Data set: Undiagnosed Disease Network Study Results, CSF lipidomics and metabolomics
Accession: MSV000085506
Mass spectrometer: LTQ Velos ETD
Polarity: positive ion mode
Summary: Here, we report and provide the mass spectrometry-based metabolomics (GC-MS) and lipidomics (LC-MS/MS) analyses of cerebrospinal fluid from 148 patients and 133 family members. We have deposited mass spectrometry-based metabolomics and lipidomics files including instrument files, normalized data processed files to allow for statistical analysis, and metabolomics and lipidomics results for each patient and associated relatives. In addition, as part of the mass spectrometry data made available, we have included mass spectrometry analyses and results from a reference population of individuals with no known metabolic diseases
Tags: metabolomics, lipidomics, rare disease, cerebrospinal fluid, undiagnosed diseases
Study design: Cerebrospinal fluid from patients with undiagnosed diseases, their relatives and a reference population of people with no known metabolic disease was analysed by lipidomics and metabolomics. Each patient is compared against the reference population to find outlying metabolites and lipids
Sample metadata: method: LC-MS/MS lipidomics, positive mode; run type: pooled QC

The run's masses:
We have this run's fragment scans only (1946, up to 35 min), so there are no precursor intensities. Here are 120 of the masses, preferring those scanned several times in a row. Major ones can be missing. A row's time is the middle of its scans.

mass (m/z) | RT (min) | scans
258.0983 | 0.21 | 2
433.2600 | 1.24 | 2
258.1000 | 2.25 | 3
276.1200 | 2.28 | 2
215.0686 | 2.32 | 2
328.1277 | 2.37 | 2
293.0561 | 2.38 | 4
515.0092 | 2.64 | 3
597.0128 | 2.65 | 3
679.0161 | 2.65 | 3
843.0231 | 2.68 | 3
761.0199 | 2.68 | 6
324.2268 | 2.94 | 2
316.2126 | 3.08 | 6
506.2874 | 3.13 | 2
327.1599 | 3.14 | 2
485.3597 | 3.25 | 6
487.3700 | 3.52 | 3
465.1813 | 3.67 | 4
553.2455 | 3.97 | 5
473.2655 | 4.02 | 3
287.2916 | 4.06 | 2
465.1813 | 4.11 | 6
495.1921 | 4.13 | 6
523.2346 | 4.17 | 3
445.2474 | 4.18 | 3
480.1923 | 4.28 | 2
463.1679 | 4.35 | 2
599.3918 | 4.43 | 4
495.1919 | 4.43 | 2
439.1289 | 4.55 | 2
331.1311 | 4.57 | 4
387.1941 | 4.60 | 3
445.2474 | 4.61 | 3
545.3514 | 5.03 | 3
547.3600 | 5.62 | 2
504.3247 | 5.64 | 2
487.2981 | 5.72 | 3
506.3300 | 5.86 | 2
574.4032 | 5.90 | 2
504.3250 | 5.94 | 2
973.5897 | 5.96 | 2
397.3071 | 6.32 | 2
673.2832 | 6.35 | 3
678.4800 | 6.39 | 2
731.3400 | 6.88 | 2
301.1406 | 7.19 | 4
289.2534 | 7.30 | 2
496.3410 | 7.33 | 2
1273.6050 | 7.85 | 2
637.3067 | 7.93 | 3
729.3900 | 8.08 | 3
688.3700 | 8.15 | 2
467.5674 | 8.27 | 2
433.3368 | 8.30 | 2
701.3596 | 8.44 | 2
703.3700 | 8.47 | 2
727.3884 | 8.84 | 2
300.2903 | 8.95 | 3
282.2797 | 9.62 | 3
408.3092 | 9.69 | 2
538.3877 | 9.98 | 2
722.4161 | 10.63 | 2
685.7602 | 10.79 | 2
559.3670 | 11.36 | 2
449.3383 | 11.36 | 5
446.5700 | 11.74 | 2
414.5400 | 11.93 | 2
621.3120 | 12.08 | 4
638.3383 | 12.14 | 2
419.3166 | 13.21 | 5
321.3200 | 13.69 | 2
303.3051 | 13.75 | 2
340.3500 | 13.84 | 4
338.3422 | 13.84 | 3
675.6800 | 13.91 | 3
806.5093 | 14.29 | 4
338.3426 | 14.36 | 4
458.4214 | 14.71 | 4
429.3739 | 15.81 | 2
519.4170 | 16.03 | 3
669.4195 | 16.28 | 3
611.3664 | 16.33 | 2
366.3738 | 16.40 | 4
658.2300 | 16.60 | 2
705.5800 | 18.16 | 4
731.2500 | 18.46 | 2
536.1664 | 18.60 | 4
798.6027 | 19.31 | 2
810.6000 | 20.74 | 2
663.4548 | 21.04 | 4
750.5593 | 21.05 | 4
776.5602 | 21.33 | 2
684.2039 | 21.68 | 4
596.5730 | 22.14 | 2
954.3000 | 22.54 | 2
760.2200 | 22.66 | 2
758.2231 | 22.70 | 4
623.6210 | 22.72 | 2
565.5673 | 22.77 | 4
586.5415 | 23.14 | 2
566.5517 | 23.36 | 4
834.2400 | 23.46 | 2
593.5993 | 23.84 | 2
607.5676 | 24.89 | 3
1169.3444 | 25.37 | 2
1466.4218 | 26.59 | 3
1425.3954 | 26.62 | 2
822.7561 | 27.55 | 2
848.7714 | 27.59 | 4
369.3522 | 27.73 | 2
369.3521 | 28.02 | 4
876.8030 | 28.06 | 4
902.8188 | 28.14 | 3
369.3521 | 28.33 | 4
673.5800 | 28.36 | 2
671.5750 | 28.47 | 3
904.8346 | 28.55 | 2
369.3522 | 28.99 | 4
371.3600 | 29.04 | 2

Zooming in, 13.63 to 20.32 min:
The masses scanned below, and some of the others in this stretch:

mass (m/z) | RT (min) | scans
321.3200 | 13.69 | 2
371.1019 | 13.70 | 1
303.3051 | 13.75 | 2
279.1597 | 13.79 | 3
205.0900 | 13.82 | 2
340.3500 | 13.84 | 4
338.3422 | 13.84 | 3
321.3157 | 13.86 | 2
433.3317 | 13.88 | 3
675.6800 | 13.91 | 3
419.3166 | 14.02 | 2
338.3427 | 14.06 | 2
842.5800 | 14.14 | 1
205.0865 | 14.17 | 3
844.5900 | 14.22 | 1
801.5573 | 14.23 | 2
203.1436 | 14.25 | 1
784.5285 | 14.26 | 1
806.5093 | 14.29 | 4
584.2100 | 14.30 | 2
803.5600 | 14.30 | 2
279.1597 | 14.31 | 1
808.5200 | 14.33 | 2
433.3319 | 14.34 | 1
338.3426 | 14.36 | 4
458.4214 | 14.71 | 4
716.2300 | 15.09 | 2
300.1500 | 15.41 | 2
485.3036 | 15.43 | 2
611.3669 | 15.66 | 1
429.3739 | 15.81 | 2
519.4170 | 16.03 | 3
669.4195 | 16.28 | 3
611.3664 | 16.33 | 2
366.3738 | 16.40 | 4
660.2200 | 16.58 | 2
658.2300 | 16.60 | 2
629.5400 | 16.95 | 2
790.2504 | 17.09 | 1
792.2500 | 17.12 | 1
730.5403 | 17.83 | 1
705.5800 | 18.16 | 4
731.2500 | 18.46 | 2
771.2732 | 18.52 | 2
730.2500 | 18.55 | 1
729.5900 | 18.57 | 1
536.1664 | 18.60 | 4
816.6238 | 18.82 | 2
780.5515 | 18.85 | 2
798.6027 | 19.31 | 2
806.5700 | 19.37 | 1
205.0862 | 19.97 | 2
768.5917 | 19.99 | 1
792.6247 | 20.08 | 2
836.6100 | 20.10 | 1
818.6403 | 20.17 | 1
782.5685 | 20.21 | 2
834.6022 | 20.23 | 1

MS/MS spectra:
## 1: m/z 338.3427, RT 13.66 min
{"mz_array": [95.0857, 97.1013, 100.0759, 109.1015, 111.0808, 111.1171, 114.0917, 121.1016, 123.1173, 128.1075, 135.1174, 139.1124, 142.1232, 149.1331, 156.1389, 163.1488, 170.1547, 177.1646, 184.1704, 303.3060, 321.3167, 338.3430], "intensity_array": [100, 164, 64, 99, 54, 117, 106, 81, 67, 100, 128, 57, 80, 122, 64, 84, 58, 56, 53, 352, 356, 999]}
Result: Lipid FA 22:1 amide (C22H43NO, [M+H]+), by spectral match. Compound class: fatty acid amide.
Peak formulas, by exact mass: 338.3430 C22H44NO+ precursor | 321.3167 C22H41O+ (loss of NH3) | 303.3060 C22H39+ (loss of H2O + NH3) | 184.1704 C11H22NO+ | 177.1646 C13H21+ | 170.1547 C10H20NO+ | 163.1488 C12H19+ | 156.1389 C9H18NO+ | 149.1331 C11H17+ | 142.1232 C8H16NO+ | 139.1124 C9H15O+ | 135.1174 C10H15+ | 128.1075 C7H14NO+ | 123.1173 C9H15+ | 121.1016 C9H13+ | 114.0917 C6H12NO+ | 111.1171 C8H15+ | 109.1015 C8H13+ | 97.1013 C7H13+

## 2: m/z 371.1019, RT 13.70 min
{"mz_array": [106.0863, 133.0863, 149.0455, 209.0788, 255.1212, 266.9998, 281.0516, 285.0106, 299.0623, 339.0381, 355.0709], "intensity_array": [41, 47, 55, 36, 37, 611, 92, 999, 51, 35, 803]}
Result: Reads as siloxane background ion. This scan alone may not settle the call. (p = 0.93)

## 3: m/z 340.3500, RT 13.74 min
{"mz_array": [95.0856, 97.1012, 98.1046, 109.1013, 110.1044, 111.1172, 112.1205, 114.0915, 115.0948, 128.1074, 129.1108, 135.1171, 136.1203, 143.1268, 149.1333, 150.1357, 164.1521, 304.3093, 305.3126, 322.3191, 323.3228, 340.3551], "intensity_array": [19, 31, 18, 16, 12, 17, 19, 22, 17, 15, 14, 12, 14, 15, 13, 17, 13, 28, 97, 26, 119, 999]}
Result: Precursor loses NH3 to 323.3228, H2O + NH3 to 305.3126. Fragments with one fitting formula: 135.1171 C10H15+, 128.1074 C7H14NO+, 114.0915 C6H12NO+, 111.1172 C8H15+, 109.1013 C8H13+, 97.1012 C7H13+, 95.0856 C7H11+. No confident formula. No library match.

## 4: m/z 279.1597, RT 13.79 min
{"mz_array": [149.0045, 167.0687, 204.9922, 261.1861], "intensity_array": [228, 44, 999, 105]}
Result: Composition C16H23O4+; not identified further. This scan alone may not settle the call. Some main peaks are unassigned, so the spectrum may be mixed.

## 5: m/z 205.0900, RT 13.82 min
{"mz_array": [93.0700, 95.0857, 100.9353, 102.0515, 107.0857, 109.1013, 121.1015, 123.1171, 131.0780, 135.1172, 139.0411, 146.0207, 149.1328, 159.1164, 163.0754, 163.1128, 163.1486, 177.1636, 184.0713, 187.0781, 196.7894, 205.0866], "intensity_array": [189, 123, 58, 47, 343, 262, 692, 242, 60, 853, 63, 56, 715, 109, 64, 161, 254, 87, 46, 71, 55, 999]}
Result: Fragments with one fitting formula: 123.1171 C9H15+, 109.1013 C8H13+, 95.0857 C7H11+. No confident formula. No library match.

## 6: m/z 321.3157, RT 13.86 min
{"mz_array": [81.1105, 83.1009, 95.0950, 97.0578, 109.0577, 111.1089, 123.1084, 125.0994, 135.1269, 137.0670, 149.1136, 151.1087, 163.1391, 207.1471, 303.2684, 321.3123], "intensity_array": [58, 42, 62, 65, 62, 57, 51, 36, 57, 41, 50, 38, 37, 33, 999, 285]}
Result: Appears at about the same time as scan 1, and together they fit one molecule, C22H43NO, as [M+H]+ there and [M+H-NH3]+ here. So this ion is probably C22H41O+.

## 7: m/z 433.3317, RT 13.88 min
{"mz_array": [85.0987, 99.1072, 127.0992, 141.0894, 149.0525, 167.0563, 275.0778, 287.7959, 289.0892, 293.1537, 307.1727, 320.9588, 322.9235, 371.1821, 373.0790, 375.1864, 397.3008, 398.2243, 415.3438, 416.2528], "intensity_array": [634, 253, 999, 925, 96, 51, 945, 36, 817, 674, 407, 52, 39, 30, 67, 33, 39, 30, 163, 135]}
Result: Tentative composition C27H45O4+. This scan alone may not settle the call. Some main peaks are unassigned, so the spectrum may be mixed.

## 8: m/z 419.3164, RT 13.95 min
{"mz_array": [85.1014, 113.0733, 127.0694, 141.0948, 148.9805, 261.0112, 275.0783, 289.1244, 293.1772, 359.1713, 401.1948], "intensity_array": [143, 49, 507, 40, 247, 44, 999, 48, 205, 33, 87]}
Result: Tentative composition C26H43O4+. This scan alone may not settle the call. Some main peaks are unassigned, so the spectrum may be mixed.

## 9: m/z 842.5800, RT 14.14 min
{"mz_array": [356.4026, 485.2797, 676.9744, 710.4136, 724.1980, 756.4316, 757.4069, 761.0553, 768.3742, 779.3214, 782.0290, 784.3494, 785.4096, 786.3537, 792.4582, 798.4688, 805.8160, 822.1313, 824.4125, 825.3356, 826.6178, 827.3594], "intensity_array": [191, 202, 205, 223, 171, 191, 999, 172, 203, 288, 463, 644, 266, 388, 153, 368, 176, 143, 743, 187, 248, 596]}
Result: Tentative composition C50H76N5O6+. Another ion of the same compound would help confirm this.

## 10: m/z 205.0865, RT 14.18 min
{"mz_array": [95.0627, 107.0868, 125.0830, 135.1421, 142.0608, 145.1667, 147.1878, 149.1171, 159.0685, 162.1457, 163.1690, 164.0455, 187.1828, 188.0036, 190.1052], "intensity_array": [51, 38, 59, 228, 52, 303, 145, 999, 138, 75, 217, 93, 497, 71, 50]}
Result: Tentative composition C12H13O3+. This scan alone may not settle the call.

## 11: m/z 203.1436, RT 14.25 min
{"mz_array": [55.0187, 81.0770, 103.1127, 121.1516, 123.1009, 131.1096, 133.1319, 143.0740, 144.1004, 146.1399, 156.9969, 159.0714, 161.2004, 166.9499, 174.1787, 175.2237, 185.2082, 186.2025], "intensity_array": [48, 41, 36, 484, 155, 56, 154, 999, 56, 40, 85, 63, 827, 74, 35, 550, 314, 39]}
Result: Tentative composition C14H19O+. This scan alone may not settle the call. Some main peaks are unassigned, so the spectrum may be mixed.

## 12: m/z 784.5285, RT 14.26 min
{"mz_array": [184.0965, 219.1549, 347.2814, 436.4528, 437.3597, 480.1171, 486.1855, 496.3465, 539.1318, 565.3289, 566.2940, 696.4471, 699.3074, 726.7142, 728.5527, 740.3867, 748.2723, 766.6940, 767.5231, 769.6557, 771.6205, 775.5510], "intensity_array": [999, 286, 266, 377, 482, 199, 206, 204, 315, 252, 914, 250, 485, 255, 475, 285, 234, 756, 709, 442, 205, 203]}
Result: Tentative composition C48H70N3O6+. Another ion of the same compound would help confirm this.

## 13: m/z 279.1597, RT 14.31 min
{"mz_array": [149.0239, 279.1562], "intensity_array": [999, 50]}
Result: Likely formula C16H22O4 ([M+H]+, ion C16H23O4+). (p = 0.86). Class: Benzene and substituted derivatives.
Peak formulas, by exact mass: 149.0239 C8H5O3+
Chance of each structure for C16H22O4 [M+H]+: Dibutyl phthalate, CCCCOC(=O)c1ccccc1C(=O)OCCCC: 30% | Diisobutyl phthalate, CC(C)COC(=O)c1ccccc1C(=O)OCC(C)C: 8% | Octyl hydrogen phthalate, CCCCCCCCOC(=O)c1ccccc1C(=O)O: 7% | none of these: 55%

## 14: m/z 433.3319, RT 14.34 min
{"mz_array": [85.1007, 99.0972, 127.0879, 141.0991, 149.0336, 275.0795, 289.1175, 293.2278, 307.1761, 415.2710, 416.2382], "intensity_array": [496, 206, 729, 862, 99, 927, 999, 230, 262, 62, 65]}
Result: Tentative composition C27H45O4+. This scan alone may not settle the call. Some main peaks are unassigned, so the spectrum may be mixed.

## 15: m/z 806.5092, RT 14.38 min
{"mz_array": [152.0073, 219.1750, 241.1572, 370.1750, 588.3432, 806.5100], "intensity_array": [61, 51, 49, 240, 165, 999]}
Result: [M+Na]+ of C48H69N3O6; a weak lead is CC(C)Cc1cc(Cn2c(=O)n(Cc3cc(CC(C)C)c(O)c(C(C)(C)C)c3)c(=O)n(Cc3cc(CC(C)C)c(O)c(C(C)(C)C)c3)c2=O)cc(C(C)(C)C)c1O or something close to it. (p = 0.51). Class: Benzene and substituted derivatives.
Peak formulas, by exact mass: 806.5100 C48H69N3NaO6+ precursor | 370.1750 C18H25N3NaO4+ | 241.1572 C15H22NaO+ | 219.1750 C15H23O+ | 152.0073 C3H3N3NaO3+

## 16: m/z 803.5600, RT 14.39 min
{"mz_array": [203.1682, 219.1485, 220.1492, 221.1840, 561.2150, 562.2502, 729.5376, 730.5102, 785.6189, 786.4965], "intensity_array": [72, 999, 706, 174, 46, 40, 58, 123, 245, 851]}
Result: Tentative composition C48H73N4O6+. The selected precursor is its M+2 isotope peak.

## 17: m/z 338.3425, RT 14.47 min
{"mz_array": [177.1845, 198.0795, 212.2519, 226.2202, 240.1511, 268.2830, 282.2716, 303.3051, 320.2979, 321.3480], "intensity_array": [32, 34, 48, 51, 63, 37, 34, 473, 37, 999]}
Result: Composition C22H44NO+; not identified further. This scan alone may not settle the call. Some main peaks are unassigned, so the spectrum may be mixed.

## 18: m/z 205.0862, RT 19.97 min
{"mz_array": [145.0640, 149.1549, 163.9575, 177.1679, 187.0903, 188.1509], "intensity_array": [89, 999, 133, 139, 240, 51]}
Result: Tentative composition C12H13O3+. This scan alone may not settle the call. Some main peaks are unassigned, so the spectrum may be mixed.

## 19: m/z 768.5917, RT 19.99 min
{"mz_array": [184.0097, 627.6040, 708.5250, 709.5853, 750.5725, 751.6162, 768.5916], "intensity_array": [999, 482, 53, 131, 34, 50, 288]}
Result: Tentative composition C44H83NO7P+. This scan alone may not settle the call. Some main peaks are unassigned, so the spectrum may be mixed.

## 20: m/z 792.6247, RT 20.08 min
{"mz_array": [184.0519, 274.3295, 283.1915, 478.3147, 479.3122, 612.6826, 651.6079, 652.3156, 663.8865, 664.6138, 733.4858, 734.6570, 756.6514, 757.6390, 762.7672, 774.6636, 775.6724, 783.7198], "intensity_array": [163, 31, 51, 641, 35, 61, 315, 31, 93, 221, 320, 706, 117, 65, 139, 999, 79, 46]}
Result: Precursor loses HCl to 756.6514, C2H8NO4P to 651.6079. No confident formula. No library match.

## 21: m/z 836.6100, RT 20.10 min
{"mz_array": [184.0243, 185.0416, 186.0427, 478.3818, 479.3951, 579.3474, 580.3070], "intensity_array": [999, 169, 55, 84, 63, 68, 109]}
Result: Tentatively the lipid PC 40:6 (C48H84NO8P, [M+H]+). The selected precursor is its M+2 isotope peak. (p = 0.52)

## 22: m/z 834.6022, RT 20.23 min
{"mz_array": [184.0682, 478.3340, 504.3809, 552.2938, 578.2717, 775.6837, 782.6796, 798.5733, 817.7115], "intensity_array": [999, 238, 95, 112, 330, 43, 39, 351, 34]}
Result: Composition C48H85NO8P+; not identified further. Some main peaks are unassigned, so the spectrum may be mixed.

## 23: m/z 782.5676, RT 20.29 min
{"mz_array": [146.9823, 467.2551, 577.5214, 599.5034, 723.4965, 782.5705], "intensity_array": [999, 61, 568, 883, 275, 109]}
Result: Composition C42H82NNaO8P+; not identified further. (p = 0.97). Class: Glycerophospholipids.
Peak formulas, by exact mass: 782.5705 C42H82NNaO8P+ precursor | 723.4965 C39H73NaO8P+ (loss of C3H9N) | 577.5214 C37H69O4+ | 467.2551 C23H41NaO6P+ | 146.9823 C2H5NaO4P+

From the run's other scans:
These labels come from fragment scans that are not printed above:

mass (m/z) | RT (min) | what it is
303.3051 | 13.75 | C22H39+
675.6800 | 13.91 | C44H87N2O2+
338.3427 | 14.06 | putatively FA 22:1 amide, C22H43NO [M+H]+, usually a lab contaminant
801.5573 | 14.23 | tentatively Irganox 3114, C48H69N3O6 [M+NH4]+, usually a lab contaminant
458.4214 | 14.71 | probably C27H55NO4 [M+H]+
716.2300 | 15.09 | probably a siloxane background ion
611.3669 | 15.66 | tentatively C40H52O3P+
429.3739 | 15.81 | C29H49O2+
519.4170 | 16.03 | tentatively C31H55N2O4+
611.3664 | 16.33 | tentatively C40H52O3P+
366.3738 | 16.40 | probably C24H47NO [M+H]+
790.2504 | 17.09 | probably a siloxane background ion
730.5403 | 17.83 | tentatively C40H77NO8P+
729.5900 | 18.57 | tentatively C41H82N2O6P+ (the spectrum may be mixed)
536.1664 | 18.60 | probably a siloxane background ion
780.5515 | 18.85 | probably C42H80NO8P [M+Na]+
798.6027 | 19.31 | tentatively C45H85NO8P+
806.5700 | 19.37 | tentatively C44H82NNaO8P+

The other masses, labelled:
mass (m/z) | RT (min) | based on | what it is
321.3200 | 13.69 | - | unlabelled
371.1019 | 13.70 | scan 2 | probably a siloxane background ion
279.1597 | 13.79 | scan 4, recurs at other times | probably C16H23O4+ (the spectrum may be mixed) (perhaps background, or a peak's tail)
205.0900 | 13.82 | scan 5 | unlabelled
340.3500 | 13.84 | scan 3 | unlabelled
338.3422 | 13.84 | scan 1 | putatively FA 22:1 amide, C22H43NO [M+H]+, usually a lab contaminant
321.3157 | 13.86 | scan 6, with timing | probably [M+H-NH3]+ of the molecule that gives 338.3422 (putatively FA 22:1 amide), usually a lab contaminant
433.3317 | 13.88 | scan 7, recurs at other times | tentatively C27H45O4+ (the spectrum may be mixed) (perhaps background, or a peak's tail)
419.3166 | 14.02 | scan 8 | tentatively C26H43O4+ (the spectrum may be mixed)
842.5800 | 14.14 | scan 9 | tentatively C50H76N5O6+
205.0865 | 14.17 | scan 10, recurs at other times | tentatively C12H13O3+ (perhaps background, or a peak's tail)
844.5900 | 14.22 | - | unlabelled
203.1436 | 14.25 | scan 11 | tentatively C14H19O+ (the spectrum may be mixed)
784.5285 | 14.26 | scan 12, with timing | probably [M+H]+ of the molecule that gives 806.5093 (C48H69N3O6), usually a lab contaminant
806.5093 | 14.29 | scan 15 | tentatively CC(C)Cc1cc(Cn2c(=O)n(Cc3cc(CC(C)C)c(O)c(C(C)(C)C)c3)c(=O)n(Cc3cc(CC(C)C)c(O)c(C(C)(C)C)c3)c2=O)cc(C(C)(C)C)c1O or an isomer, C48H69N3O6 [M+Na]+, usually a lab contaminant
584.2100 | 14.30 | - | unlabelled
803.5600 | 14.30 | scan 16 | perhaps an isotope peak of C48H73N4O6+
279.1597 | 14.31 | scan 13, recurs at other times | probably C16H22O4 [M+H]+ (perhaps background, or a peak's tail)
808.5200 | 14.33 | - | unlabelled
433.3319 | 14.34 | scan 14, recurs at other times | tentatively C27H45O4+ (the spectrum may be mixed) (perhaps background, or a peak's tail)
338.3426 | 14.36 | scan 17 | probably C22H44NO+ (the spectrum may be mixed)
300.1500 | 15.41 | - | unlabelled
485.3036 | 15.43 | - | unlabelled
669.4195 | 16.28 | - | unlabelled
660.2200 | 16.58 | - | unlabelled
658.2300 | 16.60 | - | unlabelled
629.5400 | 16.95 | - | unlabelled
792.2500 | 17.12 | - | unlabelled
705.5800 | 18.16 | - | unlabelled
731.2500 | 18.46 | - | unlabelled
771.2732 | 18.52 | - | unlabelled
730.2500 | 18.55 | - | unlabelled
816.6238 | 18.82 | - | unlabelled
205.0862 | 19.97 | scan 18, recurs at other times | tentatively C12H13O3+ (the spectrum may be mixed) (perhaps background, or a peak's tail)
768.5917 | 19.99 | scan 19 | tentatively C44H83NO7P+ (the spectrum may be mixed)
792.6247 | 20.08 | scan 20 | unlabelled
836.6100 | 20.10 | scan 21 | perhaps an isotope peak of C48H85NO8P+
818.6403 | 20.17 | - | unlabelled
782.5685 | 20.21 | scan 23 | C42H82NNaO8P+
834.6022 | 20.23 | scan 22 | probably C48H85NO8P+ (the spectrum may be mixed)

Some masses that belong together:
- At 13.84 min, 2 masses probably come from one molecule, putatively FA 22:1 amide (C22H43NO), usually a lab contaminant: 338.3422 [M+H]+ and 321.3157 [M+H-NH3]+.
- At 14.29 min, 2 masses probably come from one molecule, tentatively CC(C)Cc1cc(Cn2c(=O)n(Cc3cc(CC(C)C)c(O)c(C(C)(C)C)c3)c(=O)n(Cc3cc(CC(C)C)c(O)c(C(C)(C)C)c3)c2=O)cc(C(C)(C)C)c1O or an isomer (C48H69N3O6), usually a lab contaminant: 806.5093 [M+Na]+ and 784.5285 [M+H]+.